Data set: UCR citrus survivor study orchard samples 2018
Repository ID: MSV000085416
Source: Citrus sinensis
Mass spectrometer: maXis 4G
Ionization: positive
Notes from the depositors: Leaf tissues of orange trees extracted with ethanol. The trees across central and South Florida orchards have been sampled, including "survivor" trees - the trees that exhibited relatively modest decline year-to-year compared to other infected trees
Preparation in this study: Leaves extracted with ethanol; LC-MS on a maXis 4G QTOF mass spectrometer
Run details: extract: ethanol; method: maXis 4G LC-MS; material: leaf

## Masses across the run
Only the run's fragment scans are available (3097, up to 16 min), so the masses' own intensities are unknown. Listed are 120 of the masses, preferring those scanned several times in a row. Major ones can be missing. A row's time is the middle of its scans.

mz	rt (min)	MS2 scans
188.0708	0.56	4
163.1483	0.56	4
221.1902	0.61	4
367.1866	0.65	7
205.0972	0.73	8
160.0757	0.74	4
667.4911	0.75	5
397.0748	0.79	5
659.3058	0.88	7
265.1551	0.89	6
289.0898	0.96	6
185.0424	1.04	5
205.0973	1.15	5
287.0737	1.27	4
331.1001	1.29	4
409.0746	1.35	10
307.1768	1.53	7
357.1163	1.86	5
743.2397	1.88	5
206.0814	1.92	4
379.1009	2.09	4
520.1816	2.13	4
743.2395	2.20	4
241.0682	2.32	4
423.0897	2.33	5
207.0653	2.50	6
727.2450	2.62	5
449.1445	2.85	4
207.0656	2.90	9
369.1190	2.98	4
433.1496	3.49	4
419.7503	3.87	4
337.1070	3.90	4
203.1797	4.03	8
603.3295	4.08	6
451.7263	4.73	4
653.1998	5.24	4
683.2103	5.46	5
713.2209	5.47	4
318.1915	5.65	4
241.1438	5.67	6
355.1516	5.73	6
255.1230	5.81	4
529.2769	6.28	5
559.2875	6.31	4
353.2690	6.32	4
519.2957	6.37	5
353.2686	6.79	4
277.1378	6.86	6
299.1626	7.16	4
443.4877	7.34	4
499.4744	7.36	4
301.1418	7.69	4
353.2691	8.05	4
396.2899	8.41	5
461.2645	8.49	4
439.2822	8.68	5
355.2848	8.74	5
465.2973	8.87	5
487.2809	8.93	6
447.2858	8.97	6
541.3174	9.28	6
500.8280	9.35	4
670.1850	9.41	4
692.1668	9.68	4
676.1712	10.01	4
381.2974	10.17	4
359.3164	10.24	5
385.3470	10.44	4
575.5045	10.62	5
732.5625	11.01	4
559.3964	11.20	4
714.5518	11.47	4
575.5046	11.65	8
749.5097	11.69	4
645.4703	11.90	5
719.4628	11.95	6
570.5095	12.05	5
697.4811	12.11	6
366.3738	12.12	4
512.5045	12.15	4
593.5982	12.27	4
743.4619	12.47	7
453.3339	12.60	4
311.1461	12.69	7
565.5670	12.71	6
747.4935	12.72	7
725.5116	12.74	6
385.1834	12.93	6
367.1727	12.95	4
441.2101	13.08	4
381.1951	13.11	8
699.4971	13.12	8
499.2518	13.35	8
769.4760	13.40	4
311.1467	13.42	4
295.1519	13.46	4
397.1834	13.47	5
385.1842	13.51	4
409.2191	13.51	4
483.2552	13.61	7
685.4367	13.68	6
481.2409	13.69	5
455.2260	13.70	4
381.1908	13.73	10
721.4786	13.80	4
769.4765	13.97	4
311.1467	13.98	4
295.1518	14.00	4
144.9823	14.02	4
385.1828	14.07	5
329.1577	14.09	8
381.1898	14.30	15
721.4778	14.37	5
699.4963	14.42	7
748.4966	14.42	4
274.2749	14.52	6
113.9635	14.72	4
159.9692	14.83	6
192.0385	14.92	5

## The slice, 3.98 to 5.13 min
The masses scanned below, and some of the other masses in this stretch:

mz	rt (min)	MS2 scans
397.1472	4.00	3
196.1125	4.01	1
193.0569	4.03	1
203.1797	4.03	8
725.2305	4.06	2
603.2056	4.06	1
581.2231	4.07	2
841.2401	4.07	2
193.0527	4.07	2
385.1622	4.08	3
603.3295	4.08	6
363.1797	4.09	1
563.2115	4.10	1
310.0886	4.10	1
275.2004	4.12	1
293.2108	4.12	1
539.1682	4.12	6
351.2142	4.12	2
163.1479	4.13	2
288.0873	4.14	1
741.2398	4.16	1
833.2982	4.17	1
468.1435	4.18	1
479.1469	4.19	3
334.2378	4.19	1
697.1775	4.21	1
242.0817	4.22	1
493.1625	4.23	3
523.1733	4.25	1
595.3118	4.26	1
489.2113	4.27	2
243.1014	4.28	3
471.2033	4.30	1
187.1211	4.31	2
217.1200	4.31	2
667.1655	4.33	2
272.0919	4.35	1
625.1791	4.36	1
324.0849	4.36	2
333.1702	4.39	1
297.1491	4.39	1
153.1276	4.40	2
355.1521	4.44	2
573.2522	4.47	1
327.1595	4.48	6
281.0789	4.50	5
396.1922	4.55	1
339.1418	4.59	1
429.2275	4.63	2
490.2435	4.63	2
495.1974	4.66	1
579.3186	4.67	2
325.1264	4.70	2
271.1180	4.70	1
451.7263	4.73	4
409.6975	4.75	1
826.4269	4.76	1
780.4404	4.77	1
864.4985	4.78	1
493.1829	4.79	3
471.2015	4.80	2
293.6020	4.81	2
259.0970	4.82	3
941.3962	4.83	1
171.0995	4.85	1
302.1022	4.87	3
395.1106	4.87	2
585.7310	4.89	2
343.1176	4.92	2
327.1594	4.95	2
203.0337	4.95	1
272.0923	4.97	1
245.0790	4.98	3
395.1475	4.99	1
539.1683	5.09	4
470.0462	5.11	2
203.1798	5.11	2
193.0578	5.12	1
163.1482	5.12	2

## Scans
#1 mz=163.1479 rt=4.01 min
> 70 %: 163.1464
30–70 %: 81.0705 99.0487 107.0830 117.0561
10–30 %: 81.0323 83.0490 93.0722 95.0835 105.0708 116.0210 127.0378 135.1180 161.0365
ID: Small ions: 81.0705 C6H9+.

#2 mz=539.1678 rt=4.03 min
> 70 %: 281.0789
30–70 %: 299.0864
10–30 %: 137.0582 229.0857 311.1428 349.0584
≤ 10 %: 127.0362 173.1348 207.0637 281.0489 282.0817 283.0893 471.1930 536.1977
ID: Ion formula C30H28NaO8+; adduct and structure open. Estimated probability 0.96.
Fragment ions:
127.0362 C4H8NaO3+
137.0582 C6H10NaO2+
207.0637 C9H12NaO4+
229.0857 C14H13O3+
281.0789 C15H14NaO4+
311.1428 C23H19O+

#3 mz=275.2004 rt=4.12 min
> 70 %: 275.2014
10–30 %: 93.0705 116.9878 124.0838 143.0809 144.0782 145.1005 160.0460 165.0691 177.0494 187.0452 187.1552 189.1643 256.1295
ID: Ion formula probably C18H27O2+. Much of the strong signal is not assigned to this ion.

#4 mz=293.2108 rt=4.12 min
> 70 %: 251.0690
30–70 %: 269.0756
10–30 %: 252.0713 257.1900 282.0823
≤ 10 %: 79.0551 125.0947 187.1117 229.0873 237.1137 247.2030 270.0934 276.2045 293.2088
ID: Ion formula probably C18H29O3+. Much of the strong signal is not assigned to this ion.

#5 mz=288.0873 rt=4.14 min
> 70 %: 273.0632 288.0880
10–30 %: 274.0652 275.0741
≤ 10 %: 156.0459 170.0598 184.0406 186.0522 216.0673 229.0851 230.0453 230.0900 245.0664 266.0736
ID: C15H14NO5+; most likely C15H13NO5 as [M+H]+. No structure assigned. This scan alone may not settle the call. Estimated probability 0.79.
Possible structures for C15H13NO5 [M+H]+ (probability):
0.34 Citrusinine II, COc1c(O)cc(O)c2c(=O)c3cccc(O)c3n(C)c12
0.07 Grandisine III, COc1c(O)ccc2c(=O)c3c(O)cc(O)cc3n(C)c12
0.05 1,6-dihydroxy-3,5-dimethoxy-10H-acridin-9-one, COc1cc(O)c2c(=O)c3ccc(O)c(OC)c3[nH]c2c1
0.54 not listed
Fragment ions:
229.0851 C14H13O3+ loss of CHNO2
230.0453 C12H8NO4+ loss of C3H6O
273.0632 C14H11NO5+•
288.0880 C15H14NO5+ precursor

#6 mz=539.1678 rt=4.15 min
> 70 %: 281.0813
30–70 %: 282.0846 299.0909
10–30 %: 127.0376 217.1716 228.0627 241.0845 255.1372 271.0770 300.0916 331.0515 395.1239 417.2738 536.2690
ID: Ion formula C30H28NaO8+; adduct and structure open. Estimated probability 0.94.
Fragment ions:
228.0627 C10H12O6+•
241.0845 C13H14NaO3+
255.1372 C17H19O2+
281.0813 C17H13O4+
299.0909 C17H15O5+
395.1239 C24H20NaO4+

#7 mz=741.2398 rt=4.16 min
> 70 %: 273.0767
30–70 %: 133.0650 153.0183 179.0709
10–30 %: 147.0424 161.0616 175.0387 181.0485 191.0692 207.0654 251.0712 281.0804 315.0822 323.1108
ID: Ion formula probably C37H41O16+. Estimated probability 0.61.
Fragment ions:
133.0650 C9H9O+
153.0183 C7H5O4+
175.0387 C10H7O3+
179.0709 C10H11O3+
181.0485 C9H9O4+
207.0654 C11H11O4+
251.0712 C16H11O3+
273.0767 C15H13O5+
281.0804 C17H13O4+

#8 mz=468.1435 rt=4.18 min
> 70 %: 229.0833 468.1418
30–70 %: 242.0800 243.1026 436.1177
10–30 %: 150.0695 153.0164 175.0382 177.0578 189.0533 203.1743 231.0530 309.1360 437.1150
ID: Mass differences fit CH4O to 436.1177.

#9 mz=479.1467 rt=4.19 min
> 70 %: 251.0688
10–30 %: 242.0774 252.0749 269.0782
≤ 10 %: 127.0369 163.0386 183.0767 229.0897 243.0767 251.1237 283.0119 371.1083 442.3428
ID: Ion formula C28H24NaO6+; adduct and structure open. Estimated probability 0.99. Class: Coumarins and derivatives.
Fragment ions:
242.0774 C11H14O6+•
251.0688 C14H12NaO3+
269.0782 C14H14NaO4+

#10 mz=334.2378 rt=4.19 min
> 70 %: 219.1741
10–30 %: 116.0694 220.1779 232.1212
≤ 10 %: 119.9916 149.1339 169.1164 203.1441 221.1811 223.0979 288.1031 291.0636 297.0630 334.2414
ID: Ion formula C20H32NO3+; adduct and structure open. Estimated probability 0.98.
Fragment ions:
219.1741 C15H23O+
334.2414 C20H32NO3+ precursor

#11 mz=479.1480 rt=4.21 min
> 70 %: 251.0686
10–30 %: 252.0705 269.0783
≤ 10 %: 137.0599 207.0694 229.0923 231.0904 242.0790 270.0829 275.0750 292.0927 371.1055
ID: Ion formula C28H24NaO6+; adduct and structure open. Estimated probability 0.99. Class: Coumarins and derivatives.
Fragment ions:
251.0686 C14H12NaO3+
269.0783 C14H14NaO4+

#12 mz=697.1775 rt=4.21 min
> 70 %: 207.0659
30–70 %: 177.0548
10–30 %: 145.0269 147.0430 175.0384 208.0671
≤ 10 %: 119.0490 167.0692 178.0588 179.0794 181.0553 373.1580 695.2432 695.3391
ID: Ion formula probably C34H33O16+. Estimated probability 0.79.
Fragment ions:
119.0490 C8H7O+
175.0384 C10H7O3+
177.0548 C10H9O3+
207.0659 C11H11O4+
373.1580 C28H21O+

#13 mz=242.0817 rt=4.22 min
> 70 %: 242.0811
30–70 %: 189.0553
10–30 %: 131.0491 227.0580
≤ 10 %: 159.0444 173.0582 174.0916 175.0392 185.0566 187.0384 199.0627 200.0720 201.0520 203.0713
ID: C14H12NO3+; most likely C14H11NO3 as [M+H]+. No structure assigned. Estimated probability 0.80.
Fragment ions:
131.0491 C9H7O+
159.0444 C10H7O2+ loss of C4H5NO
175.0392 C10H7O3+ loss of C4H5N
187.0384 C11H7O3+ loss of C3H5N
189.0553 C11H9O3+ loss of C3H3N
199.0627 C12H9NO2+•
227.0580 C13H9NO3+•
242.0811 C14H12NO3+ precursor

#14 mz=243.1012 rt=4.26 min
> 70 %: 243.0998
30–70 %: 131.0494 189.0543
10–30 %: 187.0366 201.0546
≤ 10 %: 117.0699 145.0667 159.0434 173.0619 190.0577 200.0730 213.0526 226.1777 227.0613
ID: Mass differences fit C3H6 to 201.0546. Small ions: 117.0699 C9H9+.

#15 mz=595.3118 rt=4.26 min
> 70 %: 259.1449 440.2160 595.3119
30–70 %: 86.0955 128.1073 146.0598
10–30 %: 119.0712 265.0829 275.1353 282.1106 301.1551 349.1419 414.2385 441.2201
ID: Ion formula probably C32H43N4O7+. Estimated probability 0.59.
Fragment ions:
86.0955 C5H12N+
119.0712 C5H11O3+
128.1073 C7H14NO+
146.0598 C9H8NO+
259.1449 C15H19N2O2+
265.0829 C12H13N2O5+
275.1353 C10H19N4O5+
301.1551 C17H21N2O3+
414.2385 C23H32N3O4+
440.2160 C24H30N3O5+
595.3119 C32H43N4O7+ precursor

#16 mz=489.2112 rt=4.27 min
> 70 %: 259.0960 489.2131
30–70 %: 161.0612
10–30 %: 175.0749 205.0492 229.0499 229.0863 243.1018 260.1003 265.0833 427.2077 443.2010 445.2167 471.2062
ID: Ion formula C26H33O9+; adduct and structure open. This scan alone may not settle the call. Estimated probability 0.91.
Possible structures for C26H32O9 [M+H]+ (probability):
0.09 isolimonoic acid, CC1(C)OCC2(C(O)CC(=O)O)C1CC(=O)C1(C)C2CCC2(C)C(c3ccoc3)OC(=O)C3OC321
0.07 CC1(C)OC(=O)CC(O)C2(C)C1CC(=O)C1(C)C2C(O)CC2(C)C(c3ccoc3)OC(=O)C3OC321
0.05 Limonoate A-ring-lactone, CC1(C)OC2CC(=O)OCC23C1CC(=O)C1(C)C3CCC(C)(C(O)c2ccoc2)C12OC2C(=O)O
0.04 Ichangin, CC(C)(O)C1CC(=O)C2(C)C(CCC3(C)C(c4ccoc4)OC(=O)C4OC432)C12COC(=O)CC2O
0.75 not listed
Fragment ions:
175.0749 C11H11O2+
205.0492 C11H9O4+
229.0499 C13H9O4+
229.0863 C14H13O3+
243.1018 C15H15O3+
259.0960 C15H15O4+
489.2131 C26H33O9+ precursor

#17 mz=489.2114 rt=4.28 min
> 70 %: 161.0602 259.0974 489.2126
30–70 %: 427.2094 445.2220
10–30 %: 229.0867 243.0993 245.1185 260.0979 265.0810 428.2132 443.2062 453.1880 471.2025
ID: Ion formula C26H33O9+; adduct and structure open. Estimated probability 0.91.
Possible structures for C26H32O9 [M+H]+ (probability):
0.14 isolimonoic acid, CC1(C)OCC2(C(O)CC(=O)O)C1CC(=O)C1(C)C2CCC2(C)C(c3ccoc3)OC(=O)C3OC321
0.07 Limonoate A-ring-lactone, CC1(C)OC2CC(=O)OCC23C1CC(=O)C1(C)C3CCC(C)(C(O)c2ccoc2)C12OC2C(=O)O
0.07 CC1(C)OC(=O)CC(O)C2(C)C1CC(=O)C1(C)C2C(O)CC2(C)C(c3ccoc3)OC(=O)C3OC321
0.06 Ichangin, CC(C)(O)C1CC(=O)C2(C)C(CCC3(C)C(c4ccoc4)OC(=O)C4OC432)C12COC(=O)CC2O
0.66 not listed
Fragment ions:
161.0602 C10H9O2+
229.0867 C14H13O3+
259.0974 C15H15O4+
443.2062 C25H31O7+ loss of CH2O2
445.2220 C25H33O7+ loss of CO2
471.2025 C26H31O8+ loss of H2O
489.2126 C26H33O9+ precursor

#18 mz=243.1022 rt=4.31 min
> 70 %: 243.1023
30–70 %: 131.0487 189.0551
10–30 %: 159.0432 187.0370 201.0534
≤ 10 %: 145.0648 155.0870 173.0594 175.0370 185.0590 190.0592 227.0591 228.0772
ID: Ion formula C15H15O3+; adduct and structure open. Estimated probability 1.00. Class: Coumarins and derivatives.
Fragment ions:
131.0487 C9H7O+
145.0648 C10H9O+ loss of C5H6O2
159.0432 C10H7O2+ loss of C5H8O
173.0594 C11H9O2+ loss of C4H6O
185.0590 C12H9O2+ loss of C3H6O
189.0551 C11H9O3+ loss of C4H6
228.0772 C14H12O3+•
243.1023 C15H15O3+ precursor

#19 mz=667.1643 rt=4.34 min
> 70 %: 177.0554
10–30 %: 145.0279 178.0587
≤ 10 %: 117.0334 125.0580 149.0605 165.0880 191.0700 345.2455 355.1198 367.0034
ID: Ion formula probably C33H31O15+. Estimated probability 0.60.
Fragment ions:
117.0334 C8H5O+
145.0279 C9H5O2+
149.0605 C9H9O2+
177.0554 C10H9O3+

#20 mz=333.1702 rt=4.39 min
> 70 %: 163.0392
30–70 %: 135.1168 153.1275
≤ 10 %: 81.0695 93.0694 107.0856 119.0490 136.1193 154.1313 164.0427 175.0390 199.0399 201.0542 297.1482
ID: Tentatively Marmin, CC(=CCOc1ccc2ccc(=O)oc2c1)CCC(O)C(C)(C)O (C19H24O5, [M+H]+). Estimated probability 0.55.
Possible structures for C19H24O5 [M+H]+ (probability):
0.55 Marmin, CC(=CCOc1ccc2ccc(=O)oc2c1)CCC(O)C(C)(C)O
0.45 not listed
Fragment ions:
81.0695 C6H9+
93.0694 C7H9+
107.0856 C8H11+
135.1168 C10H15+
153.1275 C10H17O+
163.0392 C9H7O3+
175.0390 C10H7O3+
297.1482 C19H21O3+ loss of 2 H2O

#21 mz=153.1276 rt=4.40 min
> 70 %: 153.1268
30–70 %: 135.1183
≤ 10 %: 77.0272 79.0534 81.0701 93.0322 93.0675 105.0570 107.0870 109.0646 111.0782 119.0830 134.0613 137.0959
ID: C10H17O+; most likely C10H16O as [M+H]+. No structure assigned.

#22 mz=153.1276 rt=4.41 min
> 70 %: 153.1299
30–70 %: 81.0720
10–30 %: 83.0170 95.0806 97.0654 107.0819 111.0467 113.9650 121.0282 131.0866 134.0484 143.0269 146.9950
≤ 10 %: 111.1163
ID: Mass differences fit C2H2O to 111.1163, C4H8 to 97.0654. Small ions: 111.1163 C8H15+, 97.0654 C6H9O+.

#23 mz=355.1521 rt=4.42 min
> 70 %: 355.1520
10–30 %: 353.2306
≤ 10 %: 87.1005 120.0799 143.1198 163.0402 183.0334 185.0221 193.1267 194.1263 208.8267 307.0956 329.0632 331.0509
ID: Appears at about the same time as scan 20, and the two masses fit one molecule, C19H24O5, as [M+H]+ there and [M+Na]+ here. That would make the ion C19H24NaO5+.

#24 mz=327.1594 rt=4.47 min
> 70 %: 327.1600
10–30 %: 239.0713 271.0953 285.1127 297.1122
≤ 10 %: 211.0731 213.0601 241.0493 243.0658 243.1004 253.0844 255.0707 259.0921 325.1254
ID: C20H23O4+; most likely C20H22O4 as [M+H]+. No structure assigned. Estimated probability 0.95.
Possible structures for C20H22O4 [M+H]+ (probability):
0.29 Dentatin, C=CC(C)(C)c1c2c(c(OC)c3ccc(=O)oc13)C=CC(C)(C)O2
0.17 C=CC(C)(C)c1c(OC)c2c(c3ccc(=O)oc13)OC(C)(C)C=C2
0.54 not listed
Fragment ions:
239.0713 C15H11O3+ loss of C5H12O
241.0493 C14H9O4+ loss of C6H14
243.0658 C14H11O4+ loss of C6H12
243.1004 C15H15O3+ loss of C5H8O
271.0953 C16H15O4+ loss of C4H8
285.1127 C17H17O4+ loss of C3H6
297.1122 C18H17O4+ loss of C2H6
327.1600 C20H23O4+ precursor

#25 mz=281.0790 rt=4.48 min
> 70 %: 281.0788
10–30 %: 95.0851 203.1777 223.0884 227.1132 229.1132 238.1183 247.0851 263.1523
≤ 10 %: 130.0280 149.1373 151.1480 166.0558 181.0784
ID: Ion formula probably C15H14NaO4+. This scan alone may not settle the call.

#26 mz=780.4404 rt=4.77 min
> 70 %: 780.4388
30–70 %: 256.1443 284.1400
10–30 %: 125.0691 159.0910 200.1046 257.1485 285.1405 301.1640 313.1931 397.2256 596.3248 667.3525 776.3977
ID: C39H58N9O8+; most likely C39H57N9O8 as [M+H]+. No structure assigned. Estimated probability 0.92. Class: Carboxylic acids and derivatives.
Fragment ions:
159.0910 C10H11N2+
256.1443 C15H18N3O+
284.1400 C16H18N3O2+
301.1640 C15H25O6+
313.1931 C8H25N8O5+
780.4388 C39H58N9O8+ precursor

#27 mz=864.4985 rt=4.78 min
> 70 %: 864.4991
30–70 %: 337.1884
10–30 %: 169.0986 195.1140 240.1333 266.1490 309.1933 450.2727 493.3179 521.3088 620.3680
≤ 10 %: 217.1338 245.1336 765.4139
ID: Unknown.

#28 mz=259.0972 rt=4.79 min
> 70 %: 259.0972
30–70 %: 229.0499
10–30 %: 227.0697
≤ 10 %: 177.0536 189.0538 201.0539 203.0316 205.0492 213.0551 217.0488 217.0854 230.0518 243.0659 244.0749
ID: Ion formula C15H15O4+; adduct and structure open. Estimated probability 1.00. Class: Coumarins and derivatives.
Fragment ions:
189.0538 C11H9O3+ loss of C4H6O
201.0539 C12H9O3+ loss of C3H6O
205.0492 C11H9O4+ loss of C4H6
213.0551 C13H9O3+ loss of C2H6O
217.0488 C12H9O4+ loss of C3H6
217.0854 C13H13O3+ loss of C2H2O
227.0697 C14H11O3+ loss of CH4O
229.0499 C13H9O4+ loss of C2H6
243.0659 C14H11O4+ loss of CH4
259.0972 C15H15O4+ precursor

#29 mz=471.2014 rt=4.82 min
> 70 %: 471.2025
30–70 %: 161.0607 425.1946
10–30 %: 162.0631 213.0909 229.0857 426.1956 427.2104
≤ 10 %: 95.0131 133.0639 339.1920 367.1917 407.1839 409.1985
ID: [M+H]+ of C26H30O8, probably Limonin, CC1(C)OC2CC(=O)OCC23C1CC(=O)C1(C)C3CCC2(C)C(c3ccoc3)OC(=O)C3OC321. Estimated probability 0.84.
Possible structures for C26H30O8 [M+H]+ (probability):
0.84 Limonin, CC1(C)OC2CC(=O)OCC23C1CC(=O)C1(C)C3CCC2(C)C(c3ccoc3)OC(=O)C3OC321
0.16 not listed
Fragment ions:
95.0131 C5H3O2+
133.0639 C9H9O+
213.0909 C14H13O2+
229.0857 C14H13O3+
367.1917 C23H27O4+
407.1839 C25H27O5+ loss of CH2O2 + H2O
425.1946 C25H29O6+ loss of CH2O2
427.2104 C25H31O6+ loss of CO2
471.2025 C26H31O8+ precursor

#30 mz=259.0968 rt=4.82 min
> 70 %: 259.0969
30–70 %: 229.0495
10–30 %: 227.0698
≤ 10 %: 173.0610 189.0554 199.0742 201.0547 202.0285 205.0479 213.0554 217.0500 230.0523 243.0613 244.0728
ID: Ion formula C15H15O4+; adduct and structure open. Estimated probability 1.00. Class: Coumarins and derivatives.
Fragment ions:
189.0554 C11H9O3+ loss of C4H6O
201.0547 C12H9O3+ loss of C3H6O
213.0554 C13H9O3+ loss of C2H6O
217.0500 C12H9O4+ loss of C3H6
227.0698 C14H11O3+ loss of CH4O
229.0495 C13H9O4+ loss of C2H6
244.0728 C14H12O4+•
259.0969 C15H15O4+ precursor

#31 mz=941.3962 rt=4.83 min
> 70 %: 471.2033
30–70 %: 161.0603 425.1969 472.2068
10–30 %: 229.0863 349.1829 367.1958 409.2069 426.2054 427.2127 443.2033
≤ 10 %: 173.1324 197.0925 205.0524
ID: Comes out with scan 29, and together they fit one molecule, C26H30O8, as [M+H]+ there and [2M+H]+ here. Tentatively Limonin, CC1(C)OC2CC(=O)OCC23C1CC(=O)C1(C)C3CCC2(C)C(c3ccoc3)OC(=O)C3OC321 (C26H30O8, [2M+H]+). This ion alone may not settle the call. Estimated probability 0.51.
Fragment ions:
161.0603 C10H9O2+
173.1324 C13H17+
229.0863 C14H13O3+
367.1958 C16H31O9+
409.2069 C18H33O10+
425.1969 C25H29O6+
426.2054 C25H30O6+•
427.2127 C25H31O6+
471.2033 C26H31O8+

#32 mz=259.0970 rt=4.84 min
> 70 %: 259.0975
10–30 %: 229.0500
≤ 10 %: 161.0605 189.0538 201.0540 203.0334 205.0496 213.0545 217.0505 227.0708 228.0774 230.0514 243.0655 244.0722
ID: Ion formula C15H15O4+; adduct and structure open. Estimated probability 1.00. Class: Coumarins and derivatives.
Fragment ions:
161.0605 C10H9O2+ loss of C5H6O2
189.0538 C11H9O3+ loss of C4H6O
201.0540 C12H9O3+ loss of C3H6O
203.0334 C11H7O4+ loss of C4H8
205.0496 C11H9O4+ loss of C4H6
213.0545 C13H9O3+ loss of C2H6O
217.0505 C12H9O4+ loss of C3H6
227.0708 C14H11O3+ loss of CH4O
228.0774 C14H12O3+•
229.0500 C13H9O4+ loss of C2H6
243.0655 C14H11O4+ loss of CH4
244.0722 C14H12O4+•
259.0975 C15H15O4+ precursor

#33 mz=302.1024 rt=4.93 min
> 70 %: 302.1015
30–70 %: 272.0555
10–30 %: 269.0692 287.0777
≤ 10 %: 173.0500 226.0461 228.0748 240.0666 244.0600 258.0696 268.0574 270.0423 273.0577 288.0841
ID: C16H16NO5+; most likely C16H15NO5 as [M+H]+. No structure assigned. Estimated probability 0.98. Class: Quinolines and derivatives.
Fragment ions:
240.0666 C14H10NO3+ loss of C2H6O2
244.0600 C13H10NO4+ loss of C3H6O
269.0692 C15H11NO4+•
272.0555 C14H10NO5+ loss of C2H6
287.0777 C15H13NO5+•
302.1015 C16H16NO5+ precursor

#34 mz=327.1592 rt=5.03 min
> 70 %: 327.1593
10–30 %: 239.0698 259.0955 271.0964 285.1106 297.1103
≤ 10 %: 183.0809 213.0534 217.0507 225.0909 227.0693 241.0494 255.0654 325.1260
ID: C20H23O4+; most likely C20H22O4 as [M+H]+. No structure assigned. Estimated probability 0.96.
Possible structures for C20H22O4 [M+H]+ (probability):
0.29 Dentatin, C=CC(C)(C)c1c2c(c(OC)c3ccc(=O)oc13)C=CC(C)(C)O2
0.17 C=CC(C)(C)c1c(OC)c2c(c3ccc(=O)oc13)OC(C)(C)C=C2
0.54 not listed
Fragment ions:
183.0809 C13H11O+
225.0909 C15H13O2+
227.0693 C14H11O3+
239.0698 C15H11O3+ loss of C5H12O
241.0494 C14H9O4+ loss of C6H14
255.0654 C15H11O4+ loss of C5H12
259.0955 C15H15O4+ loss of C5H8
271.0964 C16H15O4+ loss of C4H8
327.1593 C20H23O4+ precursor

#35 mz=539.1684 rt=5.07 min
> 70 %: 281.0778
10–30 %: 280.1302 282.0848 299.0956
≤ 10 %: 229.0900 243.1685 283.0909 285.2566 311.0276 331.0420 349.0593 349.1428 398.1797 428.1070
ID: Ion formula C30H28NaO8+; adduct and structure open. Estimated probability 0.98.
Fragment ions:
280.1302 C15H20O5+•
281.0778 C15H14NaO4+
331.0420 C14H12NaO8+
349.1428 C22H21O4+

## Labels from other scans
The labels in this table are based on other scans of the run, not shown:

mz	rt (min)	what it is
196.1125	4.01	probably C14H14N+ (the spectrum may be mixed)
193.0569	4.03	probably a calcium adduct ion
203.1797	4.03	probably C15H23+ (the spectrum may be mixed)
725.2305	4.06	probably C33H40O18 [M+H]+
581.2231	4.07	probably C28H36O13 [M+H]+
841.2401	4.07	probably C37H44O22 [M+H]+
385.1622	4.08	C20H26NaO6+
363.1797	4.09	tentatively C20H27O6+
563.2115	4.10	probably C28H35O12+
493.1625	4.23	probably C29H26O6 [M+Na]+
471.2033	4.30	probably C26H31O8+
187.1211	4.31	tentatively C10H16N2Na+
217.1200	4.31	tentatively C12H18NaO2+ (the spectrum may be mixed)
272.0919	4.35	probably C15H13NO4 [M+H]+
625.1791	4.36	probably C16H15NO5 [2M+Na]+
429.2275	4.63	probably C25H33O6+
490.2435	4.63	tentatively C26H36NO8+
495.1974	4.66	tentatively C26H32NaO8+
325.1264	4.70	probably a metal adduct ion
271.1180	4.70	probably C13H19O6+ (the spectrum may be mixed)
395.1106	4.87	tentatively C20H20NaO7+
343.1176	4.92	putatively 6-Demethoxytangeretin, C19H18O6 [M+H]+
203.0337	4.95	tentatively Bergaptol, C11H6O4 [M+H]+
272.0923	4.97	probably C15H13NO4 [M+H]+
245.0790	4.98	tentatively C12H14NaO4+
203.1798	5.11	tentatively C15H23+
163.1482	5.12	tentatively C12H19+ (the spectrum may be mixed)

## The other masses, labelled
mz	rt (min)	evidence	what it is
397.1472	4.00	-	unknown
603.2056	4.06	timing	probably [M+Na]+ of the molecule that gives 581.2231 (C28H36O13)
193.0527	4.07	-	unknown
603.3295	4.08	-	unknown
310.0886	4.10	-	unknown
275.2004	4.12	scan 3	tentatively C18H27O2+ (the spectrum may be mixed)
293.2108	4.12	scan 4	tentatively C18H29O3+ (the spectrum may be mixed)
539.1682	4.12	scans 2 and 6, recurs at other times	C30H28NaO8+ (perhaps background, or a peak's tail)
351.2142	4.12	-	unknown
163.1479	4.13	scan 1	unknown
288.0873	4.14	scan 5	probably C15H13NO5 [M+H]+
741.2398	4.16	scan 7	tentatively C37H41O16+
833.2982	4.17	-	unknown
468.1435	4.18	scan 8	unknown
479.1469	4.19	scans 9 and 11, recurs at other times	C28H24NaO6+ (perhaps background, or a peak's tail)
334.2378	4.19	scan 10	C20H32NO3+
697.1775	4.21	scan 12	tentatively C34H33O16+
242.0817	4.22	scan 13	probably C14H11NO3 [M+H]+
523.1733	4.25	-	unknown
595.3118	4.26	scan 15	tentatively C32H43N4O7+
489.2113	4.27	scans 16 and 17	probably C26H33O9+
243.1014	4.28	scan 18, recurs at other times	C15H15O3+ (perhaps background, or a peak's tail)
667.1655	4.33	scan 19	tentatively C33H31O15+
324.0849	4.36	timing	probably [M+Na]+ of the molecule that gives 625.1791 (C16H15NO5)
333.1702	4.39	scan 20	tentatively Marmin, C19H24O5 [M+H]+
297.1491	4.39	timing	probably [M+H-2H2O]+ of the molecule that gives 333.1702 (tentatively Marmin)
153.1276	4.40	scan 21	probably C10H16O [M+H]+
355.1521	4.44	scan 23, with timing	probably [M+Na]+ of the molecule that gives 333.1702 (tentatively Marmin)
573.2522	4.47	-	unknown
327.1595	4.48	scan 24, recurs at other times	probably C20H22O4 [M+H]+ (perhaps background, or a peak's tail)
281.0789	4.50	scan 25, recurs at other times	tentatively C15H14NaO4+ (perhaps background, or a peak's tail)
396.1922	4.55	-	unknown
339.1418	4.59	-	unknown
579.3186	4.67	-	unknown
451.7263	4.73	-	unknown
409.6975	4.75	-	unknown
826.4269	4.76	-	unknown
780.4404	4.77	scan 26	probably C39H57N9O8 [M+H]+
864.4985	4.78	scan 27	unknown
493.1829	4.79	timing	probably [M+Na]+ of the molecule that gives 471.2015 (likely Limonin)
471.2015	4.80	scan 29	likely Limonin, C26H30O8 [M+H]+
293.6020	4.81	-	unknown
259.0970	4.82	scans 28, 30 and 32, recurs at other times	C15H15O4+ (perhaps background, or a peak's tail)
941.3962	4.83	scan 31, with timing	probably [2M+H]+ of the molecule that gives 471.2015 (likely Limonin)
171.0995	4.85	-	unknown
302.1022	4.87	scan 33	probably C16H15NO5 [M+H]+
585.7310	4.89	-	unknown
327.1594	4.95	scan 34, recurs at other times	probably C20H22O4 [M+H]+ (perhaps background, or a peak's tail)
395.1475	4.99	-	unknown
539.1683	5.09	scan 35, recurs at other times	C30H28NaO8+ (perhaps background, or a peak's tail)
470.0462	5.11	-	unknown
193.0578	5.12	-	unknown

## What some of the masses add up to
- At 4.07 min, 2 masses probably come from one molecule, C28H36O13: 581.2231 [M+H]+ and 603.2056 [M+Na]+.
- At 4.36 min, 2 masses probably come from one molecule, C16H15NO5: 625.1791 [2M+Na]+ and 324.0849 [M+Na]+.
- At 4.39 min, 3 masses probably come from one molecule, tentatively Marmin (C19H24O5): 333.1702 [M+H]+, 355.1521 [M+Na]+ and 297.1491 [M+H-2H2O]+.
- At 4.80 min, 3 masses probably come from one molecule, likely Limonin (C26H30O8): 471.2015 [M+H]+, 493.1829 [M+Na]+ and 941.3962 [2M+H]+.